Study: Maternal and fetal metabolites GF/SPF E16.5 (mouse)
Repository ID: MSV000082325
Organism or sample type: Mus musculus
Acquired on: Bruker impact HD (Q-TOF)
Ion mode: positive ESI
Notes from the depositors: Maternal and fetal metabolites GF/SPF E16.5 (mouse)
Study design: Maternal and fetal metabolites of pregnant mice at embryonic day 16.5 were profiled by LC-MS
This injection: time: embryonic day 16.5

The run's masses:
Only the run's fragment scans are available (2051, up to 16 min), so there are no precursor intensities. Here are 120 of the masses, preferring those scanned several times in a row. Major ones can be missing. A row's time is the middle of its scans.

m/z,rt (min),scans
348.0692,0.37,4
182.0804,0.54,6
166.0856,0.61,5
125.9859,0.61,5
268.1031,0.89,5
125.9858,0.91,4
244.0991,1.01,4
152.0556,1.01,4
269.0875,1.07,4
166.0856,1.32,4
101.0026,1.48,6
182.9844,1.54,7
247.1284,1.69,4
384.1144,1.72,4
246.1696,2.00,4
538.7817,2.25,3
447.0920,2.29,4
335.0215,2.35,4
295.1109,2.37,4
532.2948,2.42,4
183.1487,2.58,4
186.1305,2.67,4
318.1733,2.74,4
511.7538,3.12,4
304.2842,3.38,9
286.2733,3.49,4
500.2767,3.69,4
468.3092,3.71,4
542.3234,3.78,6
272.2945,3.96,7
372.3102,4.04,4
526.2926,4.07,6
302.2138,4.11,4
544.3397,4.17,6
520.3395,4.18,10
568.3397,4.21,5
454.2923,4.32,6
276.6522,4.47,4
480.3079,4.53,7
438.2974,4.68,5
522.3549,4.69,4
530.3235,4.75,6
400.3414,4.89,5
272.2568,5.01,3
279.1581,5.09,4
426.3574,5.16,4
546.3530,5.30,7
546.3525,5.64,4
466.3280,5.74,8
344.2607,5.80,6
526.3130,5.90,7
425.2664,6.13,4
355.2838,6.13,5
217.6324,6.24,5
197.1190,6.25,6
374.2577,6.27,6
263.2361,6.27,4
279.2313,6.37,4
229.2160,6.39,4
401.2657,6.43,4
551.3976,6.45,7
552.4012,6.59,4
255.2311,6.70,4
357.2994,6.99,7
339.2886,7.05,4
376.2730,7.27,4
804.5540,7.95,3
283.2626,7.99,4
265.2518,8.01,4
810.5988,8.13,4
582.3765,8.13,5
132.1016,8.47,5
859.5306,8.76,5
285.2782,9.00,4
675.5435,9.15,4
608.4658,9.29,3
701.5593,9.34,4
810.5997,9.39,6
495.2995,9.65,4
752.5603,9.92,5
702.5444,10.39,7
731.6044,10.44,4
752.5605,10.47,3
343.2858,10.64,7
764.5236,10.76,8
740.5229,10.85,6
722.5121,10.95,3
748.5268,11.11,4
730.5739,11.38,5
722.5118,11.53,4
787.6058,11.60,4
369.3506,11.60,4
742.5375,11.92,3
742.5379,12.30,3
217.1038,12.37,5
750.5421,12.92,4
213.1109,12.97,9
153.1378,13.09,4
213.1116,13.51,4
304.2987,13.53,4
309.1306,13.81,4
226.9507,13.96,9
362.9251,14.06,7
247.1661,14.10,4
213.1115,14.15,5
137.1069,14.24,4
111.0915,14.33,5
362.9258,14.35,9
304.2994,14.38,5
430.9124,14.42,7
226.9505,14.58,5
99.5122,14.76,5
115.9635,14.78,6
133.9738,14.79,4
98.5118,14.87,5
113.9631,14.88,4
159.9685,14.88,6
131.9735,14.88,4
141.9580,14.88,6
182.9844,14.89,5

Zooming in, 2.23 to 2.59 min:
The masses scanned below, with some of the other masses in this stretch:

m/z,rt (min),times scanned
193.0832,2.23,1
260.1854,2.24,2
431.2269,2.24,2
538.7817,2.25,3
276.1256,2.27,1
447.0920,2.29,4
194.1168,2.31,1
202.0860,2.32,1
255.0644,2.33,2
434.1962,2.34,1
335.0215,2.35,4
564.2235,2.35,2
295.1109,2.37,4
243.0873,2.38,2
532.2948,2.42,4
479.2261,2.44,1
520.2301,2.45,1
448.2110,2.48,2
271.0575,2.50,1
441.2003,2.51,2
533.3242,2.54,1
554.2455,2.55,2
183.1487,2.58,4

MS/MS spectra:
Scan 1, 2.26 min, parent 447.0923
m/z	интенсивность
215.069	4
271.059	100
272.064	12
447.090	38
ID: Likely formula C21H18O11 ([M+H]+, ion C21H19O11+). Likely class: Isoflavonoids.
Fragment ions: 271.059 C15H11O5+; 447.090 C21H19O11+ (precursor)

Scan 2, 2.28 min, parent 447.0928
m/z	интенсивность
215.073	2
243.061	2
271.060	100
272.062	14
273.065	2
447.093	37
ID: Likely formula C21H18O11 ([M+H]+, ion C21H19O11+). This scan alone may not settle the call.
Candidates for C21H18O11 [M+H]+, with the chance of each: O=C(O)C1OC(Oc2cc(O)c3c(=O)c(-c4ccc(O)cc4)coc3c2)C(O)C(O)C1O 0.15; something else 0.85
Fragment ions: 271.060 C15H11O5+

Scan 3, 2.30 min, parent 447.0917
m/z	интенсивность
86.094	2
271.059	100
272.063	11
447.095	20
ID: Ion formula probably C21H19O11+. This scan alone may not settle the call.
Fragment ions: 271.059 C15H11O5+; 447.095 C21H19O11+ (precursor)

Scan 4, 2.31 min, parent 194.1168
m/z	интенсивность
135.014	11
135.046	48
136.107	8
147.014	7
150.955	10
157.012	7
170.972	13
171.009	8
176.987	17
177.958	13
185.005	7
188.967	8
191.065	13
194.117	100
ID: Ion formula probably C11H16NO2+.

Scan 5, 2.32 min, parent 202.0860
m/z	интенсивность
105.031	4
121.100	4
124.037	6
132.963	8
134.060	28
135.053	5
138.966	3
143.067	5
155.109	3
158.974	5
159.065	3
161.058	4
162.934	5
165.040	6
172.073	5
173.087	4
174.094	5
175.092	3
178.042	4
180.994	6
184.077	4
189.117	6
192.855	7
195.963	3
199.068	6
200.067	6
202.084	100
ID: Likely formula C12H11NO2 ([M+H]+, ion C12H12NO2+).

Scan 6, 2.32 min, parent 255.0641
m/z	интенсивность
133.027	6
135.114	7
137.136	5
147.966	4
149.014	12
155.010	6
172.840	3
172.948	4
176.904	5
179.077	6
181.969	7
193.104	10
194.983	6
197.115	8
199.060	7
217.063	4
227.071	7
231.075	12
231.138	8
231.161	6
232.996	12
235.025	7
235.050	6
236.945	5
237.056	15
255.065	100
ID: Ion formula probably C15H11O4+.

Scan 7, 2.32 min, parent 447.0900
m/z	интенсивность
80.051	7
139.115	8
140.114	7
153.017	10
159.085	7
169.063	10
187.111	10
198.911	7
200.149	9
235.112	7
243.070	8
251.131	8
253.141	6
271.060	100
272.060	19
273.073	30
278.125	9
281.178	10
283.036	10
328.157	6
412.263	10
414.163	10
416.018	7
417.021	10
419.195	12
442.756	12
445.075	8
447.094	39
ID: Likely formula C21H18O11 ([M+H]+, ion C21H19O11+).
Fragment ions: 153.017 C7H5O4+; 169.063 C12H9O+; 187.111 C13H15O+; 235.112 C17H15O+; 271.060 C15H11O5+; 273.073 C15H13O5+; 447.094 C21H19O11+ (precursor)

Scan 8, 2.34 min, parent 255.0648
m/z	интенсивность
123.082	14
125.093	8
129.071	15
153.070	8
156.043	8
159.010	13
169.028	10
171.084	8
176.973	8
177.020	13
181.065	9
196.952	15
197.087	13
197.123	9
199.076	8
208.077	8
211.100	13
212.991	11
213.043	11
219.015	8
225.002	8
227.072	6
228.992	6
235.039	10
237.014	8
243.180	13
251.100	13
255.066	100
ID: Ion formula probably C15H11O4+.

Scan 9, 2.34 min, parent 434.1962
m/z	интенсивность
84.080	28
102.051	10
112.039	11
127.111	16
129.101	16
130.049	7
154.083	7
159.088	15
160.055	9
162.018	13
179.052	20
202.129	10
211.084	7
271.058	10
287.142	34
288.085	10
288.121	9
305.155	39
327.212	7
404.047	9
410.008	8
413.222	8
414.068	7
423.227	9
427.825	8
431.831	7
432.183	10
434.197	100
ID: Neutral losses: C5H7NO3 to 305.155. Small ions: 130.049 C5H8NO3+, 112.039 C5H6NO2+, 84.080 C5H10N+. Possible markers: 84.080 (lysine or pipecolate immonium).

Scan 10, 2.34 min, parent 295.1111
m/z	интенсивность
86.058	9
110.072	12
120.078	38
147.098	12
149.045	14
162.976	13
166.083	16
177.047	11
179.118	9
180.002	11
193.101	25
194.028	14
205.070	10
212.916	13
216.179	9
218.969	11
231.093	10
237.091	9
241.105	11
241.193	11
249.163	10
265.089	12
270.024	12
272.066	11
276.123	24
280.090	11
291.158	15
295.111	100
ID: Unassigned.

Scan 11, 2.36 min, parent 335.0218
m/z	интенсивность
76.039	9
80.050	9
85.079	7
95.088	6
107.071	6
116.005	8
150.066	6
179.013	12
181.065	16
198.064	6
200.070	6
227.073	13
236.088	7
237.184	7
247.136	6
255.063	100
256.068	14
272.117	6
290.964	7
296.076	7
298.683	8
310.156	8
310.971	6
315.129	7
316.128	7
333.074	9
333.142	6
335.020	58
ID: Ion formula probably C15H11O7S+.
Fragment ions: 181.065 C13H9O+; 255.063 C15H11O4+ loss of SO3; 335.020 C15H11O7S+ (precursor)

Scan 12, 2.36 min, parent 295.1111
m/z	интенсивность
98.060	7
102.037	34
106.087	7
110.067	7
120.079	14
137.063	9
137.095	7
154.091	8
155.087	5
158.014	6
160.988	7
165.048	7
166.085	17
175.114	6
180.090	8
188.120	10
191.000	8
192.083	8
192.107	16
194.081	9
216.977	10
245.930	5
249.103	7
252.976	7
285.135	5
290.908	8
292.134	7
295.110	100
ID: Neutral losses: C2H8NO4P to 154.091. Small ions: 106.087 C4H12NO2+.

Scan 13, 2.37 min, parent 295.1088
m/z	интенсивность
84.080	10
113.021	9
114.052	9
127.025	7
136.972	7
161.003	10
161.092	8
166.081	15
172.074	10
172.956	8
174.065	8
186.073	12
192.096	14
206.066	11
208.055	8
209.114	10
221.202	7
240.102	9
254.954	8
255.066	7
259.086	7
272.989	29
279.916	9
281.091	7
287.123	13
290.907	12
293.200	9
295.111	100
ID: Neutral losses: 2 H2O to 259.086. Small ions: 84.080 C5H10N+. Possible markers: 84.080 (lysine or pipecolate immonium).

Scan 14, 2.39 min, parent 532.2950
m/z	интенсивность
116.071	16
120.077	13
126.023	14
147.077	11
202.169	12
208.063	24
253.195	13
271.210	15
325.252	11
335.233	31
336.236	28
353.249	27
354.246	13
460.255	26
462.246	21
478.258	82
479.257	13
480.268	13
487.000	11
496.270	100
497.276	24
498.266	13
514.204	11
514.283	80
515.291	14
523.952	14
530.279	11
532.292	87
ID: Likely formula C26H45NO8S ([M+H]+, ion C26H46NO8S+). Likely class: Steroids and steroid derivatives.
Fragment ions: 116.071 C5H10NO2+; 126.023 C2H8NO3S+; 208.063 C7H14NO4S+; 253.195 C19H25+; 271.210 C16H31OS+; 325.252 C23H33O+; 335.233 C24H31O+; 353.249 C21H37O2S+; 478.258 C26H40NO5S+ loss of 3 H2O; 496.270 C26H42NO6S+ loss of 2 H2O; 497.276 C26H43NO6S+•; 498.266 C26H42O7S+•; 514.283 C26H44NO7S+ loss of H2O; 515.291 C26H45NO7S+•; 532.292 C26H46NO8S+ (precursor)

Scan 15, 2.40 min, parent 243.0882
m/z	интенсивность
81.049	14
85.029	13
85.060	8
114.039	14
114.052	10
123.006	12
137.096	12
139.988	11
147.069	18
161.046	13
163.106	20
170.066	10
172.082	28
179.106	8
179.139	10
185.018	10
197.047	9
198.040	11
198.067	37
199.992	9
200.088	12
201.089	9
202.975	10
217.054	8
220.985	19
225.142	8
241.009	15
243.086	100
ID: Ion formula probably C12H11N4O2+.

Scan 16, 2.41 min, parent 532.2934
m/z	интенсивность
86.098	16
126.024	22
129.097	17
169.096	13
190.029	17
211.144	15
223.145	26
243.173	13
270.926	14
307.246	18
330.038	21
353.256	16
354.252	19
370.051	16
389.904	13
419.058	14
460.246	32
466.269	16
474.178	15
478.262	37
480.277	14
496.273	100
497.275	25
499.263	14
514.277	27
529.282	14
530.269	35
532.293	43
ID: Ion formula probably C26H46NO8S+.

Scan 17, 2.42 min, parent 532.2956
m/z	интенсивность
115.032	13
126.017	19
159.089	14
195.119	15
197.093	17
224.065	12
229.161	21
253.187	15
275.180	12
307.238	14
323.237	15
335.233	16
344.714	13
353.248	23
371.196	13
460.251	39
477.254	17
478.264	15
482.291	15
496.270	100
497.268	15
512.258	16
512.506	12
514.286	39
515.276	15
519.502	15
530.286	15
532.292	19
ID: Ion formula probably C26H46NO8S+. Likely class: Steroids and steroid derivatives.
Candidates for C26H45NO8S [M+H]+, with the chance of each: CC(CCC(=O)NCCS(=O)(=O)O)C1CCC2(O)C3C(O)CC4CC(O)CC(O)C4(C)C3CCC12C 0.04; CCC12CCC(O)CC1C(O)C(O)C1C3CCC(C(C)CCC(=O)NCCS(=O)(=O)O)C3C(O)CC12 0.04; CC(CCC(=O)NCCS(=O)(=O)O)C1CCC2C3C(O)CC4C(O)C(O)CCC4(C)C3CC(O)C12C 0.04; CC(CC(O)C(=O)NCCS(=O)(=O)O)C1CC(O)C2C3C(O)CC4CC(O)CCC4(C)C3CCC12C 0.03; something else 0.85
Fragment ions: 126.017 C5H4NO3+; 195.119 C12H19S+; 229.161 C13H25OS+; 460.251 C26H38NO4S+; 477.254 C26H39NO5S+•; 496.270 C26H42NO6S+ loss of 2 H2O; 532.292 C26H46NO8S+ (precursor)

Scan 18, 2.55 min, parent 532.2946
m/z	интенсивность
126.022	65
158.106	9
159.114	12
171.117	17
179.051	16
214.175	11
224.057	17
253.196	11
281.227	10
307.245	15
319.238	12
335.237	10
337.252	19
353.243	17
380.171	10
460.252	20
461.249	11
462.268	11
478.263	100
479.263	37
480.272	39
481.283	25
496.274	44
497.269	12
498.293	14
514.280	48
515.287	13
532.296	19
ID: Likely formula C26H45NO8S ([M+H]+, ion C26H46NO8S+). Likely class: Steroids and steroid derivatives.
Candidates for C26H45NO8S [M+H]+, with the chance of each: CC(CC(O)C(=O)NCCS(=O)(=O)O)C1CCC2C3C(O)CC4CC(O)CCC4(C)C3CC(O)C12C 0.15; CC(CC(O)C(=O)NCCS(=O)(=O)O)C1CC(O)C2C3C(O)CC4CC(O)CCC4(C)C3CCC12C 0.03; something else 0.82
Fragment ions: 126.022 C2H8NO3S+; 171.117 C13H15+; 179.051 C10H11OS+; 224.057 C7H14NO5S+; 380.171 C16H30NO7S+; 460.252 C26H38NO4S+; 478.263 C26H40NO5S+ loss of 3 H2O; 479.263 C23H43O8S+ loss of C3H3N; 496.274 C26H42NO6S+ loss of 2 H2O; 514.280 C26H44NO7S+ loss of H2O; 515.287 C26H45NO7S+•; 532.296 C26H46NO8S+ (precursor)

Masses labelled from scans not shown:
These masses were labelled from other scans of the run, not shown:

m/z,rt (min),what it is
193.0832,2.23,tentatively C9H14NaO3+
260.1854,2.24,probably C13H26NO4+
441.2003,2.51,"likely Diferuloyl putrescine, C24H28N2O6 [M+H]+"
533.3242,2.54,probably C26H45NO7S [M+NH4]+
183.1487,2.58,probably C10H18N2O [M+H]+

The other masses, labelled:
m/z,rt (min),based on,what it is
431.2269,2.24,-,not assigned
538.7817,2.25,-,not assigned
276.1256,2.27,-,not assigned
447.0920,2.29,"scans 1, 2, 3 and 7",probably C21H18O11 [M+H]+
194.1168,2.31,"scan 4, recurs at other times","tentatively C11H16NO2+ (perhaps background, or a peak's tail)"
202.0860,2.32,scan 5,probably C12H11NO2 [M+H]+
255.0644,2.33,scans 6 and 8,tentatively C15H11O4+
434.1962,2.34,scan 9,not assigned
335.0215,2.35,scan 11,tentatively C15H11O7S+
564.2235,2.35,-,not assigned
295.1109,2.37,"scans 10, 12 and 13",not assigned
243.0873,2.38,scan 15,tentatively C12H11N4O2+
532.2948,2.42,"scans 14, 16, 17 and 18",probably C26H45NO8S [M+H]+
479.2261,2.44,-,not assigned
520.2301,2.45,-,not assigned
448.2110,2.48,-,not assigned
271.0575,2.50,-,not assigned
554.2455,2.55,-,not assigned